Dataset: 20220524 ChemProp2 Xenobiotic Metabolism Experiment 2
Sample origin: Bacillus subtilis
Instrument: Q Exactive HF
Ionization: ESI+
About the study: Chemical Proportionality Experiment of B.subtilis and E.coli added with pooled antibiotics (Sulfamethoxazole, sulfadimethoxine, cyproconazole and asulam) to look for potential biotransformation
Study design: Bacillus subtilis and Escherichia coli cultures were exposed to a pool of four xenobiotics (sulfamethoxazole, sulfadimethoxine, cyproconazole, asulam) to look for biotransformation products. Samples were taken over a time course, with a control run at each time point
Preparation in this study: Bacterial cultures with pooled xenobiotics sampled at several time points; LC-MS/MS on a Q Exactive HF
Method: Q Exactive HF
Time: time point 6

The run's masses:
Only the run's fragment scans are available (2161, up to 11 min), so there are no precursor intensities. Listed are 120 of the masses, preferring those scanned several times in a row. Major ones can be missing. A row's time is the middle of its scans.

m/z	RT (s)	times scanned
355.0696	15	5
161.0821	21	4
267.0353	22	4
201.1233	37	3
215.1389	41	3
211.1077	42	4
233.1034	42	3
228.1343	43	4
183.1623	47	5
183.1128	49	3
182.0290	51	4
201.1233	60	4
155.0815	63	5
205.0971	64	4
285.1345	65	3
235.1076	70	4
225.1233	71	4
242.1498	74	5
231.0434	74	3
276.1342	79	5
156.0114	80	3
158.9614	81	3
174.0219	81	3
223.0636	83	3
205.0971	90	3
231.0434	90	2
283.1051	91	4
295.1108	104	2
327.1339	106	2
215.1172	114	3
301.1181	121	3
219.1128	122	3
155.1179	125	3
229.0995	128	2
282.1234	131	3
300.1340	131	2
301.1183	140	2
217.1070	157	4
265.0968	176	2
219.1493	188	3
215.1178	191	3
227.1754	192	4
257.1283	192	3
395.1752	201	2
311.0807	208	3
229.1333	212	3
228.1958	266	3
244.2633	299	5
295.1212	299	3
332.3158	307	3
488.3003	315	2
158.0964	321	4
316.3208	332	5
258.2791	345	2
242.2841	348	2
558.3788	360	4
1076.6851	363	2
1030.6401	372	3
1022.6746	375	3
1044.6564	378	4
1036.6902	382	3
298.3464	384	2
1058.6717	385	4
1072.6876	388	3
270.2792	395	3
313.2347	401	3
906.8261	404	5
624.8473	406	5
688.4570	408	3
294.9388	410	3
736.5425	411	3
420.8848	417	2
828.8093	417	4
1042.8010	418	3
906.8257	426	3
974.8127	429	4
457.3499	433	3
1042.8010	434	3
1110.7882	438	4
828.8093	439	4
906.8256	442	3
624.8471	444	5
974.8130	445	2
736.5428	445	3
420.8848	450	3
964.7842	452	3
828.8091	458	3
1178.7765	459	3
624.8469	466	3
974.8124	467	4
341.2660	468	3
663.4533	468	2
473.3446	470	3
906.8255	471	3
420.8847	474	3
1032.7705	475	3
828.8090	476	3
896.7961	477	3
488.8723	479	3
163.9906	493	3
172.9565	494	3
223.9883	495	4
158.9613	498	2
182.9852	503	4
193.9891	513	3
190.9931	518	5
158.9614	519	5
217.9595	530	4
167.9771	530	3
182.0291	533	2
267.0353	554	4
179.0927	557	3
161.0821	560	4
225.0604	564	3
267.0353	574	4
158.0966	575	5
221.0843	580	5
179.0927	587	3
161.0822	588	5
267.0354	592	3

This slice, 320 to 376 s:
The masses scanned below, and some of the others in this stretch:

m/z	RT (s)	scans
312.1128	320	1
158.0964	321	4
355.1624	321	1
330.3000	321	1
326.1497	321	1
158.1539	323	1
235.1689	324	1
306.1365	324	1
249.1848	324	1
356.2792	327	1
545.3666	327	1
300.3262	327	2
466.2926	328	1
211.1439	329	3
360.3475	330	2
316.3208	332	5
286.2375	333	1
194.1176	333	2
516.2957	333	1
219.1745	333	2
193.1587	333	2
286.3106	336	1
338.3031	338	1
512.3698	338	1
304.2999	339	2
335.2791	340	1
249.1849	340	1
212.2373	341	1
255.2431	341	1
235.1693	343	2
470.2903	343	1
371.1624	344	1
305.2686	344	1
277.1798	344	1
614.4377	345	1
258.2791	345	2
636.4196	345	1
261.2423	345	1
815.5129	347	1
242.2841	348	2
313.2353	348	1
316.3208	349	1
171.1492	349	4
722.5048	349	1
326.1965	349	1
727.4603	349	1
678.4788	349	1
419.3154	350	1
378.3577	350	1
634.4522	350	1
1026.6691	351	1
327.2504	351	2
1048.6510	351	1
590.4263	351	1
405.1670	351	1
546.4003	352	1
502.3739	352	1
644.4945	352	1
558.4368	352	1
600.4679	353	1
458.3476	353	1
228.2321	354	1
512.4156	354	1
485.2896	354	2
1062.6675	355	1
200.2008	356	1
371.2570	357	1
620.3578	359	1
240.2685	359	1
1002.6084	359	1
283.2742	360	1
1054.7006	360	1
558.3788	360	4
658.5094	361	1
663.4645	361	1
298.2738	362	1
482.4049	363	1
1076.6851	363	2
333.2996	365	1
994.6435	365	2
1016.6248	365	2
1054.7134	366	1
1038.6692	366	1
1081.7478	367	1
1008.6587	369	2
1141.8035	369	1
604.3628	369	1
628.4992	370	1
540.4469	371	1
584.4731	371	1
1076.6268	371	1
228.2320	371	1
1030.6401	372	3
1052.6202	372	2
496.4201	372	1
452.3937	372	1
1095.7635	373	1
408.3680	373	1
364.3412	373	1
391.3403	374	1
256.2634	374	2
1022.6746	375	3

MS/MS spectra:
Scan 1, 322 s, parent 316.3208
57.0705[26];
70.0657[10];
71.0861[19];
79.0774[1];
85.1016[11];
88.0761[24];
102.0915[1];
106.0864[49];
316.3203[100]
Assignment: The ion is C19H42NO2+. Confidence 1.00.
Assigned peaks: 57.0705 C4H9+ | 71.0861 C5H11+ | 85.1016 C6H13+ | 316.3203 precursor

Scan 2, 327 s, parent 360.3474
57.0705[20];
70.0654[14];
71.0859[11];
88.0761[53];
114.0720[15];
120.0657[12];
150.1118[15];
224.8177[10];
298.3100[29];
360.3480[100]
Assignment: Ion formula probably C21H46NO3+. Confidence 0.82.
Assigned peaks: 57.0705 C4H9+ | 70.0654 C4H8N+ | 71.0859 C5H11+ | 88.0761 C4H10NO+ | 120.0657 C4H10NO3+ | 150.1118 C6H16NO3+ | 298.3100 C19H40NO+ | 360.3480 precursor

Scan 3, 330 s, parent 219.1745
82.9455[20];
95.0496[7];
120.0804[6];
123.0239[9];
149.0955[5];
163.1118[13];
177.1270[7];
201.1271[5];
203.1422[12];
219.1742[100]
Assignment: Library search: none. No formula scored well. Precursor loses C3H6 to 177.1270, C4H8 to 163.1118. Small ions: 163.1118 C11H15O+, 95.0496 C6H7O+.

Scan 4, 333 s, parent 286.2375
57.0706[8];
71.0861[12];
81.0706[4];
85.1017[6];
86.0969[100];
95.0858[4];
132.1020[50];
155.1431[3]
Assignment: [M+H]+ of C16H31NO3; a weak lead is 2-(decanoylamino)hexanoic acid, CCCCCCCCCC(=O)NC(CCCC)C(=O)O or something close to it. Confidence 0.51. Likely class: Carboxylic acids and derivatives.
Assigned peaks: 57.0706 C4H9+ | 71.0861 C5H11+ | 85.1017 C6H13+ | 86.0969 C5H12N+ | 95.0858 C7H11+ | 132.1020 C6H14NO2+

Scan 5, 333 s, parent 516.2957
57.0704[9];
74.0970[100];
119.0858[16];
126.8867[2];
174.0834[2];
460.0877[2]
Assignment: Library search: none. Formula candidates: C29H42NO7+ 0.74. Assuming C29H42NO7+: peaks explained: 119.0858 C9H11+, 74.0970 C4H12N+, 57.0704 C4H9+.

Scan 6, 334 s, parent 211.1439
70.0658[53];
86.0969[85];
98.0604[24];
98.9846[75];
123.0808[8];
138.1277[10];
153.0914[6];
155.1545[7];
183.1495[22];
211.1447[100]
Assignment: [M+H]+ of C11H18N2O2; a weak lead is Cyclo(proline-leucine), CC(C)CC1NC(=O)C2CCCN2C1=O or something close to it. Confidence 0.58.
Ranked candidates for C11H18N2O2 [M+H]+: Cyclo(proline-leucine), CC(C)CC1NC(=O)C2CCCN2C1=O 19% | CC(C)CC1C(=O)NC2CCCN2C1=O 4% | something else 77%
Assigned peaks: 70.0658 C4H8N+ | 86.0969 C5H12N+ | 98.0604 C5H8NO+ | 123.0808 C8H11O+ | 138.1277 C9H16N+ | 153.0914 C9H13O2+ | 155.1545 C9H19N2+ | 183.1495 C10H19N2O+ | 211.1447 precursor

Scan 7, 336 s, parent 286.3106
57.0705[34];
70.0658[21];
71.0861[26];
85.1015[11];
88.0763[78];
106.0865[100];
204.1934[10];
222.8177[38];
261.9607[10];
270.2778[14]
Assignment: C18H40NO+; most likely C18H39NO as [M+H]+. No structure assigned. A better scan would help confirm this. Confidence 0.89.
Assigned peaks: 57.0705 C4H9+ | 70.0658 C4H8N+ | 71.0861 C5H11+ | 85.1015 C6H13+ | 88.0763 C4H10NO+

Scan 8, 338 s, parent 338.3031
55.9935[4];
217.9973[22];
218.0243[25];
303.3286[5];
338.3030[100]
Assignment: The ion is C19H41NNaO2+. Another ion of the same compound would help confirm this.

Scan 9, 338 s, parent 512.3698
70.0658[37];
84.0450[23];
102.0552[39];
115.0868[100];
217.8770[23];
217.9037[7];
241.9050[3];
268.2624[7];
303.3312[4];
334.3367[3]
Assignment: C27H50N3O6+; most likely C27H49N3O6 as [M+H]+. No structure assigned. Confidence 0.87. Likely class: Carboxylic acids and derivatives.
Ranked candidates for C27H49N3O6 [M+H]+: CCCCCCCCCCCCCCC(O)CC(=O)NC(CCC(=O)O)C(=O)N1CCCC1C(N)=O (in silico) 6% | CCCCCCCCCCCCCCC(O)CC(=O)NC(CCC(=O)O)C(=O)NC1CCCNC1=O (in silico) 4% | something else 90%
Assigned peaks: 70.0658 C4H8N+ | 84.0450 C4H6NO+ | 102.0552 C4H8NO2+ | 115.0868 C5H11N2O+

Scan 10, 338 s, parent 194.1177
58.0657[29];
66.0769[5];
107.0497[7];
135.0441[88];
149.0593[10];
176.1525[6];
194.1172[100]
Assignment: [M]+ of C11H16NO2; best candidate, uncertain: (4-carboxyphenyl)methyl-trimethylazanium, C[N+](C)(C)Cc1ccc(C(=O)O)cc1. Confidence 0.57.
Ranked candidates for C11H16NO2 [M]+: (4-carboxyphenyl)methyl-trimethylazanium, C[N+](C)(C)Cc1ccc(C(=O)O)cc1 57% | (3-carboxyphenyl)methyl-trimethylazanium, C[N+](C)(C)Cc1cccc(C(=O)O)c1 6% | something else 37%
Assigned peaks: 58.0657 C3H8N+ | 107.0497 C7H7O+ | 135.0441 C8H7O2+ | 149.0593 C9H9O2+ | 194.1172 precursor

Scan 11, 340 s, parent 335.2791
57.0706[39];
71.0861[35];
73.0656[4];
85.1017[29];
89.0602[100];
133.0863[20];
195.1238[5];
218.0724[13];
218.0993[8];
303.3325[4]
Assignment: [M+H]+ of C18H38O5; a weak lead is 2-[2-[2-(2-decoxyethoxy)ethoxy]ethoxy]ethanol, CCCCCCCCCCOCCOCCOCCOCCO or something close to it. Confidence 0.69.
Assigned peaks: 57.0706 C4H9+ | 71.0861 C5H11+ | 85.1017 C6H13+ | 195.1238 C8H19O5+

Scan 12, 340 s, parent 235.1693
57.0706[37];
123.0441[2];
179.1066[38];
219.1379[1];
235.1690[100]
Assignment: [M+H]+ of C15H22O2, probably 3,5-Ditert-butyl-4-hydroxybenzaldehyde, CC(C)(C)c1cc(C=O)cc(C(C)(C)C)c1O. Confidence 0.88.
Ranked candidates for C15H22O2 [M+H]+: 3,5-Ditert-butyl-4-hydroxybenzaldehyde, CC(C)(C)c1cc(C=O)cc(C(C)(C)C)c1O 88% | 3,5-Di-tert-butylsalicylaldehyde, CC(C)(C)c1cc(C=O)c(O)c(C(C)(C)C)c1 6% | something else 6%
Assigned peaks: 57.0706 C4H9+ from *C(C)(C)C | 123.0441 C7H7O2+ | 179.1066 C11H15O2+ from *c1cc(C=O)cc(C(C)(C)C)c1O | 235.1690 precursor

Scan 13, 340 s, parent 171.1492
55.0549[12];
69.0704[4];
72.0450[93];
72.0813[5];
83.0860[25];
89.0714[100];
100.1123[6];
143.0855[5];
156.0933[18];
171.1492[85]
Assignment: C9H19N2O+; most likely C9H18N2O as [M+H]+. No structure assigned. Confidence 0.88.
Ranked candidates for C9H18N2O [M+H]+: 3-Cyclohexyl-1,1-dimethylurea, CN(C)C(=O)NC1CCCCC1 27% | something else 73%
Assigned peaks: 55.0549 C4H7+ | 69.0704 C5H9+ | 72.0450 C3H6NO+ | 72.0813 C4H10N+ | 83.0860 C6H11+ | 89.0714 C3H9N2O+ | 100.1123 C6H14N+ | 171.1492 precursor

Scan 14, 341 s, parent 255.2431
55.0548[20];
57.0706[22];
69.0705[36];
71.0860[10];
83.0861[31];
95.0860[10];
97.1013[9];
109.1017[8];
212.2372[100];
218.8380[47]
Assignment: Ion formula probably C15H31N2O+. Confidence 0.76.
Assigned peaks: 55.0548 C4H7+ | 57.0706 C4H9+ | 69.0705 C5H9+ | 71.0860 C5H11+ | 83.0861 C6H11+ | 95.0860 C7H11+ | 97.1013 C7H13+ | 109.1017 C8H13+ | 212.2372 C14H30N+

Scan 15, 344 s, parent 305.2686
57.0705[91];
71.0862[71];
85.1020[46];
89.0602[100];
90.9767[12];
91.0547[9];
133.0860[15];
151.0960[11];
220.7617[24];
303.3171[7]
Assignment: [M+H]+ of C17H36O4; a weak lead is 2-[2-(2-undecoxyethoxy)ethoxy]ethanol, CCCCCCCCCCCOCCOCCOCCO or something close to it. Confidence 0.69. Likely class: Organooxygen compounds.
Assigned peaks: 57.0705 C4H9+ | 71.0862 C5H11+ | 85.1020 C6H13+ | 91.0547 C7H7+ | 151.0960 C6H15O4+

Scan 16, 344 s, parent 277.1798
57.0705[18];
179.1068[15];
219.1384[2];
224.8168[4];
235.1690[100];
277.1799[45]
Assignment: [M+H]+ of C17H24O3; a weak lead is (2,6-ditert-butyl-4-formylphenyl) acetate, CC(=O)Oc1c(C(C)(C)C)cc(C=O)cc1C(C)(C)C or something close to it. Confidence 0.51.
Ranked candidates for C17H24O3 [M+H]+: (2,6-ditert-butyl-4-formylphenyl) acetate, CC(=O)Oc1c(C(C)(C)C)cc(C=O)cc1C(C)(C)C 31% | (2,4-ditert-butyl-6-formylphenyl) acetate, CC(=O)Oc1c(C=O)cc(C(C)(C)C)cc1C(C)(C)C 5% | (3,6-ditert-butyl-2-formylphenyl) acetate, CC(=O)Oc1c(C(C)(C)C)ccc(C(C)(C)C)c1C=O 3% | CC(=O)OC=C1C=C(C(C)(C)C)C(=O)C(C(C)(C)C)=C1 3% | something else 58%
Assigned peaks: 57.0705 C4H9+ | 179.1068 C11H15O2+ | 235.1690 C15H23O2+ | 277.1799 precursor

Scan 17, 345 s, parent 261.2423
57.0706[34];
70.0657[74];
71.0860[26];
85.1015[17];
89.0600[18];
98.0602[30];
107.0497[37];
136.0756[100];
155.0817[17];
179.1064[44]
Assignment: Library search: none. No formula scored well. Small ions: 89.0600 C4H9O2+, 85.1015 C6H13+, 71.0860 C5H11+. Often a marker: 89.0600 (polyethylene glycol unit); isomers are possible.

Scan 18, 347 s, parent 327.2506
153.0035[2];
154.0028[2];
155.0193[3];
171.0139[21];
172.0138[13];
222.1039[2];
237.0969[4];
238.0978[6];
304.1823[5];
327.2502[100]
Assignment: The ion is C17H36NaO4+. Another ion of the same compound would help confirm this.

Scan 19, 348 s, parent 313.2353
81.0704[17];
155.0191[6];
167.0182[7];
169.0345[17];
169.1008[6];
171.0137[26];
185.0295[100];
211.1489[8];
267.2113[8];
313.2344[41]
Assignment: The ion is C16H34NaO4+. Another ion of the same compound would help confirm this. Much of the strong signal is not assigned to this ion.

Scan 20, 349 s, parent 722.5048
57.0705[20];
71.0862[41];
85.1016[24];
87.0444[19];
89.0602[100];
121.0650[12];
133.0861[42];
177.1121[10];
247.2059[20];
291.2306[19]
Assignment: [M+NH4]+ of C37H68O12; a weak lead is CCCCCCCCCc1ccc(OCCOCCOCCOCCOCCOCCOCCOCCOCCOCCOCCO)cc1 or something close to it. Confidence 0.53. Likely class: Phenol ethers.
Ranked candidates for C37H68O12 [M+NH4]+: CCCCCCCCCc1ccc(OCCOCCOCCOCCOCCOCCOCCOCCOCCOCCOCCO)cc1 37% | CCCCCCC(C)(C)c1ccc(OCCOCCOCCOCCOCCOCCOCCOCCOCCOCCOCCO)cc1 11% | CCC(C)CCC(CC)c1ccc(OCCOCCOCCOCCOCCOCCOCCOCCOCCOCCOCCO)cc1 6% | something else 46%
Assigned peaks: 57.0705 C4H9+ | 71.0862 C5H11+ | 85.1016 C6H13+ | 87.0444 C4H7O2+ | 89.0602 C4H9O2+ | 121.0650 C8H9O+ | 133.0861 C6H13O3+ | 177.1121 C8H17O4+ | 247.2059 C17H27O+

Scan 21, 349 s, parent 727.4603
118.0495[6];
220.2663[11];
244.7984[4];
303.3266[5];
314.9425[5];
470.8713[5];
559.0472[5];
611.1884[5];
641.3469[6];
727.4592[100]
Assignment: Comes out with scan 20, and together they fit one molecule, C37H68O12, as [M+NH4]+ there and [M+Na]+ here. So this ion is probably C37H68NaO12+.

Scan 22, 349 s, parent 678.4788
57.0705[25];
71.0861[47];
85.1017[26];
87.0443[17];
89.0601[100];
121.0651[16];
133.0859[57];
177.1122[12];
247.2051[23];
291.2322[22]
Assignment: C35H68NO11+; most likely C35H64O11 as [M+NH4]+. No structure assigned. Confidence 0.98.
Ranked candidates for C35H64O11 [M+NH4]+: CCCCCCCCCc1ccc(OCCOCCOCCOCCOCCOCCOCCOCCOCCOCCO)cc1 29% | CCCCCCC(C)(C)c1ccc(OCCOCCOCCOCCOCCOCCOCCOCCOCCOCCO)cc1 14% | CC(C)C(C)CC(C)(C)c1ccc(OCCOCCOCCOCCOCCOCCOCCOCCOCCOCCO)cc1 6% | CC(C)CCCCCCc1ccc(OCCOCCOCCOCCOCCOCCOCCOCCOCCOCCO)cc1 3% | something else 48%
Assigned peaks: 57.0705 C4H9+ | 71.0861 C5H11+ | 85.1017 C6H13+ | 87.0443 C4H7O2+ | 89.0601 C4H9O2+ | 121.0651 C8H9O+ | 133.0859 C6H13O3+ | 177.1122 C8H17O4+ | 247.2051 C17H27O+ | 291.2322 C19H31O2+

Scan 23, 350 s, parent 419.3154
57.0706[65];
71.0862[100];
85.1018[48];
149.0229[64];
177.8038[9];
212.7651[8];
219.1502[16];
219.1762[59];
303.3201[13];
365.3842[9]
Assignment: C26H43O4+; most likely C26H42O4 as [M+H]+. No structure assigned. Confidence 0.93. Likely class: Benzene and substituted derivatives.
Assigned peaks: 57.0706 C4H9+ | 71.0862 C5H11+ | 85.1018 C6H13+ | 149.0229 C8H5O3+

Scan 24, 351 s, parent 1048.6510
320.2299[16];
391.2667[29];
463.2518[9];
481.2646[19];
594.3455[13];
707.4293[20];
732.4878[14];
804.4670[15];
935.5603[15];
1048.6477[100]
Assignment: [M+Na]+ of C51H91N7O14; a weak lead is CC(C)CCCCCCCC(O)CC(=O)NC(CCC(=O)O)C(=O)NC(CC(C)C)C(=O)NC(CC(C)C)C(=O)NC(C(=O)NC(CC(=O)O)C(=O)NC(CC(C)C)C(=O)NC(CC(C)C)C(=O)O)C(C)C or something close to it. Confidence 0.54.
Assigned peaks: 320.2299 C13H30N5O4+ | 391.2667 C16H35N6O5+ | 935.5603 C48H79N4O14+ | 1048.6477 precursor

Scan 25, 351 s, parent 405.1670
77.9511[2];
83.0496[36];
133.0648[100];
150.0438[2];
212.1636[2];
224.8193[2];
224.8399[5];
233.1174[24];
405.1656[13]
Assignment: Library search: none. Formula candidates: C18H30O8P+ 0.42; C23H26NaO5+ 0.35. Small ions: 83.0496 C5H7O+.

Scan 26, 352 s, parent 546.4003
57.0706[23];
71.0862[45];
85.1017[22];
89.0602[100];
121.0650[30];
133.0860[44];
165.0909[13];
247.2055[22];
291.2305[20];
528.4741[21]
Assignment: [M+NH4]+ of C29H52O8; best candidate, uncertain: CCCCCCCCCc1ccc(OCCOCCOCCOCCOCCOCCOCCO)cc1. Confidence 0.53. Likely class: Phenol ethers.
Ranked candidates for C29H52O8 [M+NH4]+: CCCCCCCCCc1ccc(OCCOCCOCCOCCOCCOCCOCCO)cc1 53% | CCCCCCC(C)(C)c1ccc(OCCOCCOCCOCCOCCOCCOCCO)cc1 9% | CCC(C)CCC(CC)c1ccc(OCCOCCOCCOCCOCCOCCOCCO)cc1 4% | something else 34%
Assigned peaks: 57.0706 C4H9+ | 71.0862 C5H11+ | 85.1017 C6H13+ | 121.0650 C8H9O+ | 165.0909 C10H13O2+ | 247.2055 C17H27O+

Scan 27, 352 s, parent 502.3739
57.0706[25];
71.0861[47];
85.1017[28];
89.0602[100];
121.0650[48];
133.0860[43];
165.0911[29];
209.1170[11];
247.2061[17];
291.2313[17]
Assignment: C27H52NO7+; most likely C27H48O7 as [M+NH4]+. No structure assigned. Confidence 0.95. Likely class: Benzene and substituted derivatives.
Ranked candidates for C27H48O7 [M+NH4]+: CCCCCCC(C)(C)c1ccc(OCCOCCOCCOCCOCCOCCO)cc1 21% | CCCCCCCCCc1ccc(OCCOCCOCCOCCOCCOCCO)cc1 14% | something else 65%
Assigned peaks: 57.0706 C4H9+ | 71.0861 C5H11+ | 85.1017 C6H13+ | 121.0650 C8H9O+ | 165.0911 C10H13O2+ | 209.1170 C12H17O3+ | 247.2061 C17H27O+

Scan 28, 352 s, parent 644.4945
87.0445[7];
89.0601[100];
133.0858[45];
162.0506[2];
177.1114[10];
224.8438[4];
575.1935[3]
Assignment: C32H70NO11+; most likely C32H66O11 as [M+NH4]+. No structure assigned. Confidence 0.88.
Ranked candidates for C32H66O11 [M+NH4]+: CCCCCCCCCCCCOCCOCCOCCOCCOCCOCCOCCOCCOCCOCCO 37% | CC(C)CC(C)CC(CC(C)C)OCCOCCOCCOCCOCCOCCOCCOCCOCCOCCO 6% | CCCCCCCCCCC(C)OCCOCCOCCOCCOCCOCCOCCOCCOCCOCCO (in silico) 4% | something else 53%
Assigned peaks: 87.0445 C4H7O2+ | 89.0601 C4H9O2+ | 133.0858 C6H13O3+ | 177.1114 C8H17O4+

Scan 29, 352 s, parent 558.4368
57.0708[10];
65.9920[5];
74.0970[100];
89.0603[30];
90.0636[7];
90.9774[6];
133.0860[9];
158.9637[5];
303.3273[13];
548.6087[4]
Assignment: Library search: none. No formula scored well. Small ions: 133.0860 C6H13O3+, 89.0603 C4H9O2+. Often a marker: 89.0603 (polyethylene glycol unit); isomers are possible.

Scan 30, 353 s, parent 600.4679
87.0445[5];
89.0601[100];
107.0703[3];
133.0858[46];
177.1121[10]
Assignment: Likely Polidocanol, CCCCCCCCCCCCOCCOCCOCCOCCOCCOCCOCCOCCOCCO or a close isomer (C30H62O10, [M+NH4]+). Confidence 0.86. Likely class: Organooxygen compounds.
Assigned peaks: 87.0445 C4H7O2+ | 89.0601 C4H9O2+ | 133.0858 C6H13O3+ | 177.1121 C8H17O4+

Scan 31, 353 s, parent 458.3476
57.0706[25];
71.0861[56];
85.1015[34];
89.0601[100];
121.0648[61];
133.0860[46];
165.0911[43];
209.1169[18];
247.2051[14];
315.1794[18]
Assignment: [M+NH4]+ of C25H44O6; a weak lead is CCCCCCCCCc1ccc(OCCOCCOCCOCCOCCO)cc1 or something close to it. Confidence 0.51. Likely class: Benzene and substituted derivatives.
Ranked candidates for C25H44O6 [M+NH4]+: CCCCCCCCCc1ccc(OCCOCCOCCOCCOCCO)cc1 17% | CCCCCCC(C)(C)c1ccc(OCCOCCOCCOCCOCCO)cc1 13% | something else 70%
Assigned peaks: 57.0706 C4H9+ | 71.0861 C5H11+ | 85.1015 C6H13+ | 121.0648 C8H9O+ | 165.0911 C10H13O2+ | 209.1169 C12H17O3+ | 247.2051 C17H27O+

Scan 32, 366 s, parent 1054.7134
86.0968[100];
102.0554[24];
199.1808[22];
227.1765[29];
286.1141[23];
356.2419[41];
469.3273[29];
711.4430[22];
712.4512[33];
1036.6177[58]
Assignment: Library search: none. No formula scored well. Small ions: 102.0554 C4H8NO2+, 86.0968 C5H12N+. Often a marker: 86.0968 (leucine or isoleucine immonium); isomers are possible.

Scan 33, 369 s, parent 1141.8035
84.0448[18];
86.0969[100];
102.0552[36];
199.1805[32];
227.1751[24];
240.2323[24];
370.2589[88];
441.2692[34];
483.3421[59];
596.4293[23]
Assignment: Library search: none. No formula scored well. Small ions: 102.0552 C4H8NO2+, 86.0969 C5H12N+, 84.0448 C4H6NO+. Often a marker: 86.0969 (leucine or isoleucine immonium), 84.0448 (glutamate or glutamine fragment); isomers are possible.

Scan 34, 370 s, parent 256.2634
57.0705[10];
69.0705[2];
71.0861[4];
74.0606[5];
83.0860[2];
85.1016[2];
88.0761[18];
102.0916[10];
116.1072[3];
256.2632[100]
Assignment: Likely Palmitamide, CCCCCCCCCCCCCCCC(N)=O or a close isomer (C16H33NO, [M+H]+). Confidence 0.88.
Assigned peaks: 57.0705 C4H9+ | 69.0705 C5H9+ | 71.0861 C5H11+ | 74.0606 C3H8NO+ | 83.0860 C6H11+ | 85.1016 C6H13+ | 88.0761 C4H10NO+ | 102.0916 C5H12NO+ | 116.1072 C6H14NO+ | 256.2632 precursor

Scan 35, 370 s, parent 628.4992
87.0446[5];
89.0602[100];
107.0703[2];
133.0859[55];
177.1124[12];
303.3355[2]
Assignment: [M+NH4]+ of C32H66O10; a weak lead is CCCCCCCCCCCCCCOCCOCCOCCOCCOCCOCCOCCOCCOCCO or something close to it. Confidence 0.66. Likely class: Organooxygen compounds.
Assigned peaks: 87.0446 C4H7O2+ | 89.0602 C4H9O2+ | 133.0859 C6H13O3+ | 177.1124 C8H17O4+

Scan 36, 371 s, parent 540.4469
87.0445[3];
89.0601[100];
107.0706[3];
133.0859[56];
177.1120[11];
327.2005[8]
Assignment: [M+NH4]+ of C28H58O8; a weak lead is CCCCCCCCCCCCCCOCCOCCOCCOCCOCCOCCOCCO or something close to it. Confidence 0.60. Likely class: Organooxygen compounds.

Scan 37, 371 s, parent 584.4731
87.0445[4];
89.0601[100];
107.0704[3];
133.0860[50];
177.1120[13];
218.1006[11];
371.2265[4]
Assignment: [M+NH4]+ of C30H62O9; a weak lead is CCCCCCCCCCCCCCOCCOCCOCCOCCOCCOCCOCCOCCO or something close to it. Confidence 0.60. Likely class: Organooxygen compounds.
Assigned peaks: 89.0601 C4H9O2+ | 133.0860 C6H13O3+ | 177.1120 C8H17O4+

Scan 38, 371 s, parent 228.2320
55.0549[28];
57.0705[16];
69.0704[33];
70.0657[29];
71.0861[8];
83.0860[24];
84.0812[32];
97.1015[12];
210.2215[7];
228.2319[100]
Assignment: C14H30NO+; most likely C14H29NO as [M+H]+. No structure assigned. Confidence 0.86.
Assigned peaks: 55.0549 C4H7+ | 57.0705 C4H9+ | 69.0704 C5H9+ | 70.0657 C4H8N+ | 71.0861 C5H11+ | 83.0860 C6H11+ | 84.0812 C5H10N+ | 97.1015 C7H13+ | 210.2215 C14H28N+ | 228.2319 precursor

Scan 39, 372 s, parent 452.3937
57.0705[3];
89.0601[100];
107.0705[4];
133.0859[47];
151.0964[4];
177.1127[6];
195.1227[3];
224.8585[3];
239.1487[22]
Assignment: Likely CCCCCCCCCCCCCCOCCOCCOCCOCCOCCO or a close isomer (C24H50O6, [M+NH4]+). Confidence 0.74.
Assigned peaks: 151.0964 C6H15O4+ | 239.1487 C10H23O6+

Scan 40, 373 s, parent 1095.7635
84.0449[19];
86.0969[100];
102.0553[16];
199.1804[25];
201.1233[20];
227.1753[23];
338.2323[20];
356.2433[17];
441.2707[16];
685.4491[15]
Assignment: Ion formula probably C56H103N8O13+. Confidence 0.69.
Assigned peaks: 84.0449 C4H6NO+ | 86.0969 C5H12N+ | 102.0553 C4H8NO2+ | 199.1804 C11H23N2O+ | 201.1233 C9H17N2O3+ | 227.1753 C12H23N2O2+ | 338.2323 C19H32NO4+ | 356.2433 C19H34NO5+

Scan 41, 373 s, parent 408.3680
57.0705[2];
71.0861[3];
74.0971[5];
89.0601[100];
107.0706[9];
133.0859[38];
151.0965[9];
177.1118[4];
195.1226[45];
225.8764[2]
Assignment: [M+NH4]+ of C22H46O5; a weak lead is 2-[2-[2-(2-tetradecoxyethoxy)ethoxy]ethoxy]ethanol, CCCCCCCCCCCCCCOCCOCCOCCOCCO or something close to it. Confidence 0.65. Likely class: Organooxygen compounds.
Assigned peaks: 107.0706 C4H11O3+ | 151.0965 C6H15O4+ | 195.1226 C8H19O5+

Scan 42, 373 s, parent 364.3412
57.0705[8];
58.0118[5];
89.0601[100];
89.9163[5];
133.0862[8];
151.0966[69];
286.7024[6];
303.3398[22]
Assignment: [M+NH4]+ of C20H42O4; a weak lead is 2-[2-(2-tetradecoxyethoxy)ethoxy]ethanol, CCCCCCCCCCCCCCOCCOCCOCCO or something close to it. Confidence 0.57. Likely class: Organooxygen compounds.
Assigned peaks: 57.0705 C4H9+ | 151.0966 C6H15O4+

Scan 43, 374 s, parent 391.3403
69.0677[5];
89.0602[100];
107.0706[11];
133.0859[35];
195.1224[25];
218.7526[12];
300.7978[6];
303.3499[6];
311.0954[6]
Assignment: Comes out with scan 41, and together they fit one molecule, C22H46O5, as [M+NH4]+ there and [M+H]+ here. Likely 2-[2-[2-(2-tetradecoxyethoxy)ethoxy]ethoxy]ethanol, CCCCCCCCCCCCCCOCCOCCOCCOCCO or a close isomer (C22H46O5, [M+H]+). Confidence 0.71. Likely class: Organooxygen compounds.
Assigned peaks: 107.0706 C4H11O3+ | 195.1224 C8H19O5+

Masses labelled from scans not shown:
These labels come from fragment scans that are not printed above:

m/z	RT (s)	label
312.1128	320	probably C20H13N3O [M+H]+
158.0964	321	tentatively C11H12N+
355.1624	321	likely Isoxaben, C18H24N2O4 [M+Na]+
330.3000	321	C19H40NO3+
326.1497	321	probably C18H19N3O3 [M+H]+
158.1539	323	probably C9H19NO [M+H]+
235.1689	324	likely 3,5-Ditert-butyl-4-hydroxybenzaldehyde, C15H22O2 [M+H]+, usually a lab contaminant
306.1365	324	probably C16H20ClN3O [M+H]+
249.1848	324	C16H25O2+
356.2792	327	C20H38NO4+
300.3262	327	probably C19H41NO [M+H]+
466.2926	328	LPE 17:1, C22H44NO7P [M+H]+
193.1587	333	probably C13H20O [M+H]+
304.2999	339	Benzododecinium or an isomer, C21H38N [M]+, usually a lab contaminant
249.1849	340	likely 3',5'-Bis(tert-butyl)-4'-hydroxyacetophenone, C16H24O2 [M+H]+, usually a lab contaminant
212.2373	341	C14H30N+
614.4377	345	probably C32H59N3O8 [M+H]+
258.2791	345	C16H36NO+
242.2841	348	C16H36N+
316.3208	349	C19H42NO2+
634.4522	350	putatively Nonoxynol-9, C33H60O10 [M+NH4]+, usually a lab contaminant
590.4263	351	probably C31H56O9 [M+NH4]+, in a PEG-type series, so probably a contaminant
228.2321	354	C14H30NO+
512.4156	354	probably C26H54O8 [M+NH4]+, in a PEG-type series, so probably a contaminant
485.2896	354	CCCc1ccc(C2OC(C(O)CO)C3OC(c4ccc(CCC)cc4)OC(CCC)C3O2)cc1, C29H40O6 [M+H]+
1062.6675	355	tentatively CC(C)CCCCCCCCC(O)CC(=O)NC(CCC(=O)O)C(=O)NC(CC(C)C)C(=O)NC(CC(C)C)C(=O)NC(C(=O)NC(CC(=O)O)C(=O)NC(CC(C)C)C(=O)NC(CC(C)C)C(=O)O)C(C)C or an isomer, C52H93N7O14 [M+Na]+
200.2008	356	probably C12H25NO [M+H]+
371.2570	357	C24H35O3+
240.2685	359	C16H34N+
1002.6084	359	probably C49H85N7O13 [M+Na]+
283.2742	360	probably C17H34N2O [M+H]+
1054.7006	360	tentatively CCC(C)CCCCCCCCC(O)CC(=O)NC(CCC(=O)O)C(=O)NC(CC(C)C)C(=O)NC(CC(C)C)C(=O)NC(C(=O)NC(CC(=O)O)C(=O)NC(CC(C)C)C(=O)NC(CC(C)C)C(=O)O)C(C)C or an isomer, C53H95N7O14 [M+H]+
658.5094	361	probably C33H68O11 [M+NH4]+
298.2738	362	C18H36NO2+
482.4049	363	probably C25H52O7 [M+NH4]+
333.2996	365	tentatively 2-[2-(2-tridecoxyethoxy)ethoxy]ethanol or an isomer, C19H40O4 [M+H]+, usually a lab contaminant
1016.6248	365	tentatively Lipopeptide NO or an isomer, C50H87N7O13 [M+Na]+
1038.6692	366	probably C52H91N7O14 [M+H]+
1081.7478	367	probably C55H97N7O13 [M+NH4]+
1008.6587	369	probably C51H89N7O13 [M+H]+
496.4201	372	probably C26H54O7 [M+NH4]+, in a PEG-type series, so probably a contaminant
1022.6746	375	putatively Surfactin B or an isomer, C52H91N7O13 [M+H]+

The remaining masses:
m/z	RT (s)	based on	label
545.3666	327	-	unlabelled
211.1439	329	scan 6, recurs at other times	tentatively Cyclo(proline-leucine) or an isomer, C11H18N2O2 [M+H]+ (perhaps background, or a peak's tail)
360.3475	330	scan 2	tentatively C21H46NO3+
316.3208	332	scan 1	C19H42NO2+
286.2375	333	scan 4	tentatively 2-(decanoylamino)hexanoic acid or an isomer, C16H31NO3 [M+H]+
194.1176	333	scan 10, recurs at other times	tentatively (4-carboxyphenyl)methyl-trimethylazanium, C11H16NO2 [M]+, usually a lab contaminant (perhaps background, or a peak's tail)
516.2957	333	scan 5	unlabelled
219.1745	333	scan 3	unlabelled
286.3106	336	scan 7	probably C18H39NO [M+H]+
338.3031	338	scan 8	probably C19H41NNaO2+
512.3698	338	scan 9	probably C27H49N3O6 [M+H]+
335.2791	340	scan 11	tentatively 2-[2-[2-(2-decoxyethoxy)ethoxy]ethoxy]ethanol or an isomer, C18H38O5 [M+H]+, usually a lab contaminant
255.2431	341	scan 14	tentatively C15H31N2O+
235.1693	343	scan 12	likely 3,5-Ditert-butyl-4-hydroxybenzaldehyde, C15H22O2 [M+H]+, usually a lab contaminant
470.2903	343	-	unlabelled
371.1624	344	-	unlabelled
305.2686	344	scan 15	tentatively 2-[2-(2-undecoxyethoxy)ethoxy]ethanol or an isomer, C17H36O4 [M+H]+, usually a lab contaminant
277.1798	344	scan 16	tentatively (2,6-ditert-butyl-4-formylphenyl) acetate or an isomer, C17H24O3 [M+H]+, usually a lab contaminant
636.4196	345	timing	probably [M+Na]+ of the molecule that gives 614.4377 (C32H59N3O8)
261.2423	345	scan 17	unlabelled
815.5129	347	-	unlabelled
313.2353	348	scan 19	probably C16H34NaO4+ (the spectrum may be mixed)
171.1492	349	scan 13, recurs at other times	probably C9H18N2O [M+H]+ (perhaps background, or a peak's tail)
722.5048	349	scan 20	tentatively CCCCCCCCCc1ccc(OCCOCCOCCOCCOCCOCCOCCOCCOCCOCCOCCO)cc1 or an isomer, C37H68O12 [M+NH4]+, usually a lab contaminant
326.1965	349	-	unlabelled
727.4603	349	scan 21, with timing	probably [M+Na]+ of the molecule that gives 722.5048 (C37H68O12), usually a lab contaminant
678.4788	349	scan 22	probably C35H64O11 [M+NH4]+, in a PEG-type series, so probably a contaminant
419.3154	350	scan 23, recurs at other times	probably C26H42O4 [M+H]+ (perhaps background, or a peak's tail)
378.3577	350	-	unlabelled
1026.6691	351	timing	probably [M+H]+ of the molecule that gives 1048.6510 (C51H91N7O14)
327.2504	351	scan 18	probably C17H36NaO4+
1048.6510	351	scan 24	tentatively CC(C)CCCCCCCC(O)CC(=O)NC(CCC(=O)O)C(=O)NC(CC(C)C)C(=O)NC(CC(C)C)C(=O)NC(C(=O)NC(CC(=O)O)C(=O)NC(CC(C)C)C(=O)NC(CC(C)C)C(=O)O)C(C)C or an isomer, C51H91N7O14 [M+Na]+
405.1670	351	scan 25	unlabelled
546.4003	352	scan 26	tentatively CCCCCCCCCc1ccc(OCCOCCOCCOCCOCCOCCOCCO)cc1, C29H52O8 [M+NH4]+, usually a lab contaminant
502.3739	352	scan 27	probably C27H48O7 [M+NH4]+, in a PEG-type series, so probably a contaminant
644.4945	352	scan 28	probably C32H66O11 [M+NH4]+, in a PEG-type series, so probably a contaminant
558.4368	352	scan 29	unlabelled
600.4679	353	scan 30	likely Polidocanol or an isomer, C30H62O10 [M+NH4]+, usually a lab contaminant
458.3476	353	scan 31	tentatively CCCCCCCCCc1ccc(OCCOCCOCCOCCOCCO)cc1 or an isomer, C25H44O6 [M+NH4]+, usually a lab contaminant
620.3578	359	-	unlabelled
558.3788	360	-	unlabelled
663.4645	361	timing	probably [M+Na]+ of the molecule that gives 658.5094 (C33H68O11)
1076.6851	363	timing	probably [M+Na]+ of the molecule that gives 1054.7006 (C53H95N7O14)
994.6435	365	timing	probably [M+H]+ of the molecule that gives 1016.6248 (tentatively Lipopeptide NO or an isomer)
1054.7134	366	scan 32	unlabelled
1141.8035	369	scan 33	unlabelled
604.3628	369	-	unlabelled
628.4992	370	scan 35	tentatively CCCCCCCCCCCCCCOCCOCCOCCOCCOCCOCCOCCOCCOCCO or an isomer, C32H66O10 [M+NH4]+, usually a lab contaminant
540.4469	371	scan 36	tentatively CCCCCCCCCCCCCCOCCOCCOCCOCCOCCOCCOCCO or an isomer, C28H58O8 [M+NH4]+, usually a lab contaminant
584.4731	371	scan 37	tentatively CCCCCCCCCCCCCCOCCOCCOCCOCCOCCOCCOCCOCCO or an isomer, C30H62O9 [M+NH4]+, usually a lab contaminant
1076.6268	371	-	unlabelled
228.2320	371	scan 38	probably C14H29NO [M+H]+
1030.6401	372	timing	probably [M+Na]+ of the molecule that gives 1008.6587 (C51H89N7O13)
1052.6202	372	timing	probably [M+2Na-H]+ of the molecule that gives 1008.6587 (C51H89N7O13)
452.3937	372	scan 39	likely CCCCCCCCCCCCCCOCCOCCOCCOCCOCCO or an isomer, C24H50O6 [M+NH4]+, usually a lab contaminant
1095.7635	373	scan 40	tentatively C56H103N8O13+
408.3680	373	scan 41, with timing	probably [M+NH4]+ of the molecule that gives 391.3403 (C22H46O5), usually a lab contaminant
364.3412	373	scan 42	tentatively 2-[2-(2-tetradecoxyethoxy)ethoxy]ethanol or an isomer, C20H42O4 [M+NH4]+, usually a lab contaminant
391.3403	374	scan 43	likely 2-[2-[2-(2-tetradecoxyethoxy)ethoxy]ethoxy]ethanol or an isomer, C22H46O5 [M+H]+, usually a lab contaminant
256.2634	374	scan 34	likely Palmitamide or an isomer, C16H33NO [M+H]+, usually a lab contaminant

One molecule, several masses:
- At 345 s, 2 masses probably come from one molecule, C32H59N3O8: 614.4377 [M+H]+ and 636.4196 [M+Na]+.
- At 349 s, 2 masses probably come from one molecule, tentatively CCCCCCCCCc1ccc(OCCOCCOCCOCCOCCOCCOCCOCCOCCOCCOCCO)cc1 or an isomer (C37H68O12), usually a lab contaminant: 722.5048 [M+NH4]+ and 727.4603 [M+Na]+.
- At 351 s, 2 masses probably come from one molecule, tentatively CC(C)CCCCCCCC(O)CC(=O)NC(CCC(=O)O)C(=O)NC(CC(C)C)C(=O)NC(CC(C)C)C(=O)NC(C(=O)NC(CC(=O)O)C(=O)NC(CC(C)C)C(=O)NC(CC(C)C)C(=O)O)C(C)C or an isomer (C51H91N7O14): 1048.6510 [M+Na]+ and 1026.6691 [M+H]+.
- At 360 s, 2 masses probably come from one molecule, tentatively CCC(C)CCCCCCCCC(O)CC(=O)NC(CCC(=O)O)C(=O)NC(CC(C)C)C(=O)NC(CC(C)C)C(=O)NC(C(=O)NC(CC(=O)O)C(=O)NC(CC(C)C)C(=O)NC(CC(C)C)C(=O)O)C(C)C or an isomer (C53H95N7O14): 1054.7006 [M+H]+ and 1076.6851 [M+Na]+.
- At 361 s, 2 masses probably come from one molecule, C33H68O11: 658.5094 [M+NH4]+ and 663.4645 [M+Na]+.
- At 365 s, 2 masses probably come from one molecule, tentatively Lipopeptide NO or an isomer (C50H87N7O13): 1016.6248 [M+Na]+ and 994.6435 [M+H]+.
- At 369 s, 3 masses probably come from one molecule, C51H89N7O13: 1008.6587 [M+H]+, 1030.6401 [M+Na]+ and 1052.6202 [M+2Na-H]+.
- At 374 s, 2 masses probably come from one molecule, likely 2-[2-[2-(2-tetradecoxyethoxy)ethoxy]ethoxy]ethanol or an isomer (C22H46O5), usually a lab contaminant: 391.3403 [M+H]+ and 408.3680 [M+NH4]+.